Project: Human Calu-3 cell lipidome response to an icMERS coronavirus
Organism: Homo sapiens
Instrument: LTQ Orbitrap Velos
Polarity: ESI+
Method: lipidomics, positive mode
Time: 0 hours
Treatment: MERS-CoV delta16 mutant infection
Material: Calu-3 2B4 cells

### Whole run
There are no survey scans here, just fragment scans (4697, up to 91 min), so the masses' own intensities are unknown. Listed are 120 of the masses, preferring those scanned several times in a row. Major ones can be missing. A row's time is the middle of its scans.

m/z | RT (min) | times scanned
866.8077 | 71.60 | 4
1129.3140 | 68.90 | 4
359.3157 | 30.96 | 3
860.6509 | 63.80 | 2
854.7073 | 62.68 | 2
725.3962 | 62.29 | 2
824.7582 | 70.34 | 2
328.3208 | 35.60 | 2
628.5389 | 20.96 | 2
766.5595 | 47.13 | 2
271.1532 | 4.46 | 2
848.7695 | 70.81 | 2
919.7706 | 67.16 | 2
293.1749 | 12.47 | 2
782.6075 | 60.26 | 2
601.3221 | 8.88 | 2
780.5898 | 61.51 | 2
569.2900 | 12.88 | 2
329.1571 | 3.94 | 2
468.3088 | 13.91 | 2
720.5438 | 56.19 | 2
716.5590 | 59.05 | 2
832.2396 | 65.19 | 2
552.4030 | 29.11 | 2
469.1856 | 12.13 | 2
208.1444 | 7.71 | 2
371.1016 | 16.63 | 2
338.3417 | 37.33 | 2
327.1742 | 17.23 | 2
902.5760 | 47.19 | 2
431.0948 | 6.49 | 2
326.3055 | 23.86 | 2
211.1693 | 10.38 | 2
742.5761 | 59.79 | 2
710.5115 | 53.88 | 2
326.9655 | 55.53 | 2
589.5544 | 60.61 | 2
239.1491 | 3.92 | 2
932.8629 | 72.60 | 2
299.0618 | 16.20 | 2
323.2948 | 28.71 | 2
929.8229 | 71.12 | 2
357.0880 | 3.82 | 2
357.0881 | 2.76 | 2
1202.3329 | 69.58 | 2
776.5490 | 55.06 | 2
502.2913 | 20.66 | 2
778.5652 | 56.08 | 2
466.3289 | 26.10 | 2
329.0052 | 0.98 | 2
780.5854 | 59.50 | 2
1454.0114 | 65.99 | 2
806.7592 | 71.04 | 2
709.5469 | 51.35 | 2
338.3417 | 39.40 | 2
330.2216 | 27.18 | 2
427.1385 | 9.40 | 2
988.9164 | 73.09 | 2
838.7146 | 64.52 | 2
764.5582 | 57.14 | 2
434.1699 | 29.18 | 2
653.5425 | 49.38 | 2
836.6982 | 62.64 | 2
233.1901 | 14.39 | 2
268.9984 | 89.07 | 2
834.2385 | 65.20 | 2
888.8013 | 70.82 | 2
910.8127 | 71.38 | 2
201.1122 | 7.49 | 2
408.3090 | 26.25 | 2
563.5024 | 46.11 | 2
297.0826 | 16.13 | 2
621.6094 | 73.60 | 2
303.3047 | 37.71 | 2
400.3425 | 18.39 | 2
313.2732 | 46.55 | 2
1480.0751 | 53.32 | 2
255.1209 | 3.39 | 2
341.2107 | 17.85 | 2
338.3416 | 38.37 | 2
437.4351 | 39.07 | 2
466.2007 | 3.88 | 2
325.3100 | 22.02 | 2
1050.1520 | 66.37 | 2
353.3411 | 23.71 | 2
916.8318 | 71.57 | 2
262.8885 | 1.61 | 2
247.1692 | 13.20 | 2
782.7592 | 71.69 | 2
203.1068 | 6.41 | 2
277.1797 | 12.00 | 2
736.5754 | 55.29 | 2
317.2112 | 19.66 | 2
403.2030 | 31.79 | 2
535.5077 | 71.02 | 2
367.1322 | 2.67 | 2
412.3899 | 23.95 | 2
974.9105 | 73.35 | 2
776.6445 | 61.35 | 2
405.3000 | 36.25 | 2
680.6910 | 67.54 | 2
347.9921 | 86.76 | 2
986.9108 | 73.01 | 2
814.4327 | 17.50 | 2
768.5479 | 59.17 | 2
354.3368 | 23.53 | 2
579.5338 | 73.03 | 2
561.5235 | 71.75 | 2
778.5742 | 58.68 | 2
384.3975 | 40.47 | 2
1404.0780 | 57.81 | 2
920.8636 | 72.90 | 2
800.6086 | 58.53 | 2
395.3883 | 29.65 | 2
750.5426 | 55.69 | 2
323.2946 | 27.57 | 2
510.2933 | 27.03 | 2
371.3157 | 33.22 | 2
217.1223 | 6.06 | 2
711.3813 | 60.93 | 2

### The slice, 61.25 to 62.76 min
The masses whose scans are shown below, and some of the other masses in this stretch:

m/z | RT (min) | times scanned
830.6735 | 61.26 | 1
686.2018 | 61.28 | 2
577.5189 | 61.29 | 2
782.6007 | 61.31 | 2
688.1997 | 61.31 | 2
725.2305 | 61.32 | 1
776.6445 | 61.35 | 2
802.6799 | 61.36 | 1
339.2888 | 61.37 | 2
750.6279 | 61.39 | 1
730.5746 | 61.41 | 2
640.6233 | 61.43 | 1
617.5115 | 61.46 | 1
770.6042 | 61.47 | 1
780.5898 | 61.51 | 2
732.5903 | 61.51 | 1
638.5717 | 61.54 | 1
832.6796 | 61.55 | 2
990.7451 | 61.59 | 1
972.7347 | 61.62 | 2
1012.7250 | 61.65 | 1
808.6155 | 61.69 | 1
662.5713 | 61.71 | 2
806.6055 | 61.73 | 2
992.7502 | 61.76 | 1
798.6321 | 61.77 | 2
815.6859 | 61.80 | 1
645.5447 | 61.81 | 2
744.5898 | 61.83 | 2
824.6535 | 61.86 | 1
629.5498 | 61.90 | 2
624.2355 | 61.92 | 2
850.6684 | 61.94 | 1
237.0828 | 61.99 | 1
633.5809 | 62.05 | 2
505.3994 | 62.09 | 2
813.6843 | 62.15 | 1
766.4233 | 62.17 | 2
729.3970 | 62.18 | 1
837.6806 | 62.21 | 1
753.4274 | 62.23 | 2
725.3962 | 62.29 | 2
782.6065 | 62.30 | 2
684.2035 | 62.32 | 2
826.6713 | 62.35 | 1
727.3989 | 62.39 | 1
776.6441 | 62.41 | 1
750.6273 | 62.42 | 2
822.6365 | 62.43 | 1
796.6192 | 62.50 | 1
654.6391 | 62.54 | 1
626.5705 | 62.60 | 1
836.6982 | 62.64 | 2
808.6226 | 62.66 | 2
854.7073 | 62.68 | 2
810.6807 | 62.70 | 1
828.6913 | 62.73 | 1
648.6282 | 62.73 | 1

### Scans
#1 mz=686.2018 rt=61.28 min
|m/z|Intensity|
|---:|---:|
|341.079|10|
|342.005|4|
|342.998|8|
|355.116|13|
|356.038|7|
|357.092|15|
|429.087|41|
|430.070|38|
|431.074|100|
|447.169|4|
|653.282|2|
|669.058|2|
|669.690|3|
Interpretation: Likely siloxane background ion. This scan alone may not settle the call. Estimated probability 0.93.

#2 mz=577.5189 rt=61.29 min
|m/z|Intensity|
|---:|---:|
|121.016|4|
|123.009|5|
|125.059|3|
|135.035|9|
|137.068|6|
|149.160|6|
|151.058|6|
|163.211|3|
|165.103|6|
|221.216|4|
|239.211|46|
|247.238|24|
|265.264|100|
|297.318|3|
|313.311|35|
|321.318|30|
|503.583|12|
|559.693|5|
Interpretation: The ion is C37H69O4+. This scan alone may not settle the call.

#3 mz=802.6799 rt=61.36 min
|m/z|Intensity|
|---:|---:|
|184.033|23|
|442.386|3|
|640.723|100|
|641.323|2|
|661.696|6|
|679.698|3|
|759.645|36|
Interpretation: Tentative composition C46H92NO9+. This scan alone may not settle the call. Some main peaks are unassigned, so the spectrum may be mixed.

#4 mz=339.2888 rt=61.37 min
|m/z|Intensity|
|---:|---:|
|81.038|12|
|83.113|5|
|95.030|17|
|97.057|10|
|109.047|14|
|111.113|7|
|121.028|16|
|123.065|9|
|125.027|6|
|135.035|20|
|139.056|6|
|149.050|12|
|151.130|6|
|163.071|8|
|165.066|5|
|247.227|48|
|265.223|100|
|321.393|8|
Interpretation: The ion is C21H39O3+. This scan alone may not settle the call.

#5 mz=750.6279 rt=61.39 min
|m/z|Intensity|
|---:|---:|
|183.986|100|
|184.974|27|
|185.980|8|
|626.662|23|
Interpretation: Tentative composition C42H87NO7P+. The selected precursor is its M+2 isotope peak.

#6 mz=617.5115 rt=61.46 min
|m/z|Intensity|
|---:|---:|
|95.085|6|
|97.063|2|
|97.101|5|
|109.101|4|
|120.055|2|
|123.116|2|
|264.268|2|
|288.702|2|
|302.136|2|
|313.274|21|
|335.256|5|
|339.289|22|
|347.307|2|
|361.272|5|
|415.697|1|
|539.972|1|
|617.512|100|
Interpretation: Tentative composition C37H70NaO5+.
Peak assignments: 95.085 = C7H11+; 97.063 = C4H10NaO+; 97.101 = C7H13+; 109.101 = C8H13+; 123.116 = C9H15+; 313.274 = C19H37O3+; 335.256 = C19H36NaO3+; 339.289 = C21H39O3+; 361.272 = C21H38NaO3+; 617.512 = C37H70NaO5+ precursor

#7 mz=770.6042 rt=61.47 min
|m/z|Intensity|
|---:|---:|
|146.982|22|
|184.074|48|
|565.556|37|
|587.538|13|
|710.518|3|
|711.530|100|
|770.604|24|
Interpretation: Tentative composition C42H86NNaO7P+. Estimated probability 0.81. Likely class: Glycerophospholipids.
Peak assignments: 146.982 = C2H5NaO4P+; 565.556 = C37H73O3+; 711.530 = C39H77NaO7P+ (C3H9N lost); 770.604 = C42H86NNaO7P+ precursor

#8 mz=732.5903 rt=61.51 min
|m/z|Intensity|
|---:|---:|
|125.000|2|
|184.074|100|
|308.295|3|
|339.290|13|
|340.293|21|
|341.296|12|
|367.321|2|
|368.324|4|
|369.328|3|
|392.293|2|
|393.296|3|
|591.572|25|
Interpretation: Tentative composition C41H83NO7P+. Estimated probability 0.81. Likely class: Glycerophospholipids.
Peak assignments: 184.074 = C5H15NO4P+; 339.290 = C21H39O3+; 591.572 = C39H75O3+

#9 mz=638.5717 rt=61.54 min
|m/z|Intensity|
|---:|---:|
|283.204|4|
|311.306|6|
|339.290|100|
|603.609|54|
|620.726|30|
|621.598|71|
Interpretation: Tentative composition C39H76NO5+. This scan alone may not settle the call. Some main peaks are unassigned, so the spectrum may be mixed.

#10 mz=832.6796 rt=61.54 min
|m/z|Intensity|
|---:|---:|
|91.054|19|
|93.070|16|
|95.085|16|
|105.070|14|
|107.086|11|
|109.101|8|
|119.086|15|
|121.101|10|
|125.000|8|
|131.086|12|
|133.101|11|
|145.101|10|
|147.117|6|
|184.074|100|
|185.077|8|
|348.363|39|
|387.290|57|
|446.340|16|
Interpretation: PC 39:0, C47H94NO8P, [M+H]+; phosphatidylcholine by its class-specific fragments.
Peak assignments: 91.054 = C7H7+; 93.070 = C7H9+; 95.085 = C7H11+; 105.070 = C8H9+; 107.086 = C8H11+; 109.101 = C8H13+; 119.086 = C9H11+; 121.101 = C9H13+; 125.000 = C2H6O4P+; 131.086 = C10H11+; 133.101 = C10H13+; 145.101 = C11H13+; 147.117 = C11H15+; 184.074 = C5H15NO4P+; 348.363 = C24H46N+; 387.290 = C25H39O3+; 446.340 = C24H49NO4P+

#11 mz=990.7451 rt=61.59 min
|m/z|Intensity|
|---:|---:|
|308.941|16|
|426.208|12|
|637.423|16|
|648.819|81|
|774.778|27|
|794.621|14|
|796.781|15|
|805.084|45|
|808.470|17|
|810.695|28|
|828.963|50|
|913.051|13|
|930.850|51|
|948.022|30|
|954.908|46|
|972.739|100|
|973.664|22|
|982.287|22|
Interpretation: Tentative composition C54H104NO14+. This ion alone may not settle the call. Some main peaks are unassigned, so the spectrum may be mixed.

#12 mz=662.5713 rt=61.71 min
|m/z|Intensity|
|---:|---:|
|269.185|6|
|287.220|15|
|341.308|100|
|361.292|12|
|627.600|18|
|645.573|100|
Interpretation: Tentative composition C41H76NO5+. This scan alone may not settle the call.

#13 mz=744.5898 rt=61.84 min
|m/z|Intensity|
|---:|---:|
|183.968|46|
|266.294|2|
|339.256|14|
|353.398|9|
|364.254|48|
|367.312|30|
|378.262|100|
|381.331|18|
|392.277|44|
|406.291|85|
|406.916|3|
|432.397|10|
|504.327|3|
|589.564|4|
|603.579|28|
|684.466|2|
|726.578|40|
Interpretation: Tentative composition C42H83NO7P+.
Peak assignments: 339.256 = C23H33NO+•; 378.262 = C22H36NO4+; 726.578 = C42H81NO6P+ (H2O lost)

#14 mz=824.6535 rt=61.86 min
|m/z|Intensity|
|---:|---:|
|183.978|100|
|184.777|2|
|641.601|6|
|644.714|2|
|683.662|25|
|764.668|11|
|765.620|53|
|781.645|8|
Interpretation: Tentative composition C48H91NO7P+. This scan alone may not settle the call. Estimated probability 0.70.
Peak assignments: 781.645 = C47H90O6P+ (HNCO lost)

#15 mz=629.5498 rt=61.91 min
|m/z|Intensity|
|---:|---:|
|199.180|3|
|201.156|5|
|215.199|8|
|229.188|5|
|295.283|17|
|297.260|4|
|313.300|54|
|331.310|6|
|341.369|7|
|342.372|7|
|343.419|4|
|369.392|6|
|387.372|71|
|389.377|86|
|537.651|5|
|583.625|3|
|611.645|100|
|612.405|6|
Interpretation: Tentative composition C41H73O4+. This scan alone may not settle the call. Some main peaks are unassigned, so the spectrum may be mixed.

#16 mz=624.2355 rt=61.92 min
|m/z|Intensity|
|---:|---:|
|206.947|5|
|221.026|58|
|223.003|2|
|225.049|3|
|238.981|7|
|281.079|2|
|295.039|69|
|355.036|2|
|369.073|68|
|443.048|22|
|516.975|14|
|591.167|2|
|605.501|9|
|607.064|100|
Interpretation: Likely siloxane background ion. This scan alone may not settle the call. Estimated probability 0.93.

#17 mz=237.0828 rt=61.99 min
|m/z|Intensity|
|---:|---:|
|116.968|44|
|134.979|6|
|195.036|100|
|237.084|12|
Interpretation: Likely inorganic or metal-containing ion. Estimated probability 0.93.

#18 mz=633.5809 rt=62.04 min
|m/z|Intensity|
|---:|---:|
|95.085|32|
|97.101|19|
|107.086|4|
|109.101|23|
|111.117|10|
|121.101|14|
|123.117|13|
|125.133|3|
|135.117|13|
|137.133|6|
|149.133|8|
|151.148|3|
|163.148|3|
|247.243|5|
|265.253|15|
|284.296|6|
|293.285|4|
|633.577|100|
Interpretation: Tentative formulas, best first: C41H77O4+, score 0.88. If C41H77O4+: peaks explained: 293.285 C20H37O+, 265.253 C18H33O+, 247.243 C18H31+, 163.148 C12H19+, 151.148 C11H19+, 149.133 C11H17+, 137.133 C10H17+, 135.117 C10H15+, 125.133 C9H17+, 123.117 C9H15+, 121.101 C9H13+, 111.117 C8H15+, 109.101 C8H13+, 107.086 C8H11+, 97.101 C7H13+, 95.085 C7H11+. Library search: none. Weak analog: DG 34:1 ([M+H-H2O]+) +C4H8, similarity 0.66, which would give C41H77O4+.

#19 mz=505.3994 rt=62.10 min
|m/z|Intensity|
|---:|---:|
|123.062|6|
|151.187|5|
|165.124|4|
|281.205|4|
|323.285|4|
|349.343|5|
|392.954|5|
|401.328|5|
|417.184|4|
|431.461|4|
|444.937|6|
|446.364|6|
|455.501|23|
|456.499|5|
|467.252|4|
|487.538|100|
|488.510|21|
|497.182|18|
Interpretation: Tentative composition C30H53N2O4+. This scan alone may not settle the call.

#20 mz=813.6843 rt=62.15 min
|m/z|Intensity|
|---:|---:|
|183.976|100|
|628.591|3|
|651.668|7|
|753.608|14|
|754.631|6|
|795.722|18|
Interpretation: Tentative composition C47H94N2O6P+.

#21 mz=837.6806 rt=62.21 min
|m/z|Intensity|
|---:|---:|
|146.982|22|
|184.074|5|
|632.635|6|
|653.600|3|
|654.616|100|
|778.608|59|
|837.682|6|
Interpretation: Probably SM 42:1;O2, C47H95N2O6P, as [M+Na]+. Estimated probability 0.87.
Peak assignments: 146.982 = C2H5NaO4P+; 632.635 = C42H82NO2+; 778.608 = C44H86NNaO6P+ (C3H9N lost); 837.682 = C47H95N2NaO6P+ precursor

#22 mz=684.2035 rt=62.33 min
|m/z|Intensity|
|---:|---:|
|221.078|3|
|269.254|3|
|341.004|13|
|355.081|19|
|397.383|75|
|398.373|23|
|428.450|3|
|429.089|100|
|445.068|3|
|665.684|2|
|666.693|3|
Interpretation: Likely siloxane background ion. This scan alone may not settle the call. Estimated probability 0.93.

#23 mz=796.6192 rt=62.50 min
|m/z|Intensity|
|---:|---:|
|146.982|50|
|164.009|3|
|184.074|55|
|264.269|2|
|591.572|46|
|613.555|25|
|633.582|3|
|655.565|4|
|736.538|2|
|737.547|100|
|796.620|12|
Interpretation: Tentative composition C44H88NNaO7P+. Estimated probability 0.80. Likely class: Glycerophospholipids.
Peak assignments: 146.982 = C2H5NaO4P+; 591.572 = C39H75O3+; 737.547 = C41H79NaO7P+ (C3H9N lost); 796.620 = C44H88NNaO7P+ precursor

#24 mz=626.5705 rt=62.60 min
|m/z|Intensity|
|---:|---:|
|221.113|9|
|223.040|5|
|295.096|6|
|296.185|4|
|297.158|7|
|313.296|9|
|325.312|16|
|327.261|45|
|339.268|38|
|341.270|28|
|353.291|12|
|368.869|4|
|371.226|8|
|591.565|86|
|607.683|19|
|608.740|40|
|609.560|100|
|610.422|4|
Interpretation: Tentative composition C38H76NO5+.

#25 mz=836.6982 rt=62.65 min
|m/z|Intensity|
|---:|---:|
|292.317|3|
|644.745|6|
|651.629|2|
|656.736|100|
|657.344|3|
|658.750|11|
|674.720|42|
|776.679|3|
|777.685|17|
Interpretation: The ion is C50H94NO8+. This scan alone may not settle the call. Some main peaks are unassigned, so the spectrum may be mixed.

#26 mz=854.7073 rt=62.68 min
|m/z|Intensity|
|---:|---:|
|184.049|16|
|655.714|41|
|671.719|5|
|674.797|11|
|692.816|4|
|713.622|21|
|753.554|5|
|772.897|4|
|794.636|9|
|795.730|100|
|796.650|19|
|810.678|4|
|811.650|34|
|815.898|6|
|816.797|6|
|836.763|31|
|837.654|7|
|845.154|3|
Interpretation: Tentative composition C50H96NO9+. This ion alone may not settle the call.

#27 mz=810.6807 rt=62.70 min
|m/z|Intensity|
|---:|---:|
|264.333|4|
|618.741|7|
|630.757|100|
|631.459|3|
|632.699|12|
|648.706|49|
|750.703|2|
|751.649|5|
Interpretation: Tentative composition C48H92NO8+. This scan alone may not settle the call. Some main peaks are unassigned, so the spectrum may be mixed.

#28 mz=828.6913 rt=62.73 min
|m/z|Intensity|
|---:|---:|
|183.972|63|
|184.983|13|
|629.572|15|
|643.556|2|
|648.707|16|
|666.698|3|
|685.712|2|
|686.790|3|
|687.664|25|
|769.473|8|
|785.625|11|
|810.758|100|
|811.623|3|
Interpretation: Tentative composition C48H94NO9+. This scan alone may not settle the call.

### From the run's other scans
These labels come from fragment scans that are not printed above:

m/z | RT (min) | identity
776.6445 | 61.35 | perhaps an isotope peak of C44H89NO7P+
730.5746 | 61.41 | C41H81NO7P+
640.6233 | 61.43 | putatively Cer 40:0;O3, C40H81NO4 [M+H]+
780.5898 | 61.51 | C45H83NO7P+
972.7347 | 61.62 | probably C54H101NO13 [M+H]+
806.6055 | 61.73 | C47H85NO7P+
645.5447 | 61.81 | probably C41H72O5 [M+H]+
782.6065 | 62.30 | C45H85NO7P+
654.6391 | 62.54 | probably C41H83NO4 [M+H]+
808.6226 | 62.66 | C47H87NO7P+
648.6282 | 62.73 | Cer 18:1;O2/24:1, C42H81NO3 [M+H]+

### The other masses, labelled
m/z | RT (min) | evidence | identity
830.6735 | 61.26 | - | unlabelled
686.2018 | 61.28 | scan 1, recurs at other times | probably a siloxane background ion (perhaps background, or a peak's tail)
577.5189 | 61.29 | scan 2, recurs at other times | probably C37H69O4+ (perhaps background, or a peak's tail)
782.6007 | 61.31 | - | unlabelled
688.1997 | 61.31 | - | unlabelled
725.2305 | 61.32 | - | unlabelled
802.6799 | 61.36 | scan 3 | tentatively C46H92NO9+ (the spectrum may be mixed)
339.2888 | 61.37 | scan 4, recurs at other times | probably C21H39O3+ (perhaps background, or a peak's tail)
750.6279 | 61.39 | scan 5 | perhaps an isotope peak of C42H87NO7P+
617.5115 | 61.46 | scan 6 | tentatively C37H70NaO5+
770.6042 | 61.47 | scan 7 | tentatively C42H86NNaO7P+
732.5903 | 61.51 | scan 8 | tentatively C41H83NO7P+
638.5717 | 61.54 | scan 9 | tentatively C39H76NO5+ (the spectrum may be mixed)
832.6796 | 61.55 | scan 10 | PC 39:0, C47H94NO8P [M+H]+
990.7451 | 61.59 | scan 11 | tentatively C54H104NO14+ (the spectrum may be mixed)
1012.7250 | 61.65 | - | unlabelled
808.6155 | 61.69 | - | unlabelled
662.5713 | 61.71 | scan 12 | tentatively C41H76NO5+
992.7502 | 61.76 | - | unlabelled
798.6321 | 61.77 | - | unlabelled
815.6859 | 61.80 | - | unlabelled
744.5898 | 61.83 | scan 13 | tentatively C42H83NO7P+
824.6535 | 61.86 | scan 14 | tentatively C48H91NO7P+
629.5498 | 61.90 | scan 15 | tentatively C41H73O4+ (the spectrum may be mixed)
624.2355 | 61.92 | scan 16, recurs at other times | probably a siloxane background ion (perhaps background, or a peak's tail)
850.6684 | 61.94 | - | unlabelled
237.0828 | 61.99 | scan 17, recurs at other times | probably an inorganic or metal-containing ion (perhaps background, or a peak's tail)
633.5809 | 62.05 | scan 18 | unlabelled
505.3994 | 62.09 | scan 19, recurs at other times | tentatively C30H53N2O4+ (perhaps background, or a peak's tail)
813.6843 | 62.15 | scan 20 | tentatively C47H94N2O6P+
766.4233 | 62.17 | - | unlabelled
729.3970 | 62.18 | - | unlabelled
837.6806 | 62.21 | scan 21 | likely SM 42:1;O2, C47H95N2O6P [M+Na]+
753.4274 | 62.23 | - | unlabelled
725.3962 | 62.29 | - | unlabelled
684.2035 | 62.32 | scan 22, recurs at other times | probably a siloxane background ion (perhaps background, or a peak's tail)
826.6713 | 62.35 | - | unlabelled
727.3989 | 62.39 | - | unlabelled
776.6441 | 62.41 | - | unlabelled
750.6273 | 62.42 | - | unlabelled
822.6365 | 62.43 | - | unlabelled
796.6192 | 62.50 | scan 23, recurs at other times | tentatively C44H88NNaO7P+ (perhaps background, or a peak's tail)
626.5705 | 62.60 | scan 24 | tentatively C38H76NO5+
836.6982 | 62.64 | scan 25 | probably C50H94NO8+ (the spectrum may be mixed)
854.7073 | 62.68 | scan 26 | tentatively C50H96NO9+
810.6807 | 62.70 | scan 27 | tentatively C48H92NO8+ (the spectrum may be mixed)
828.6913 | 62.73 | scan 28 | tentatively C48H94NO9+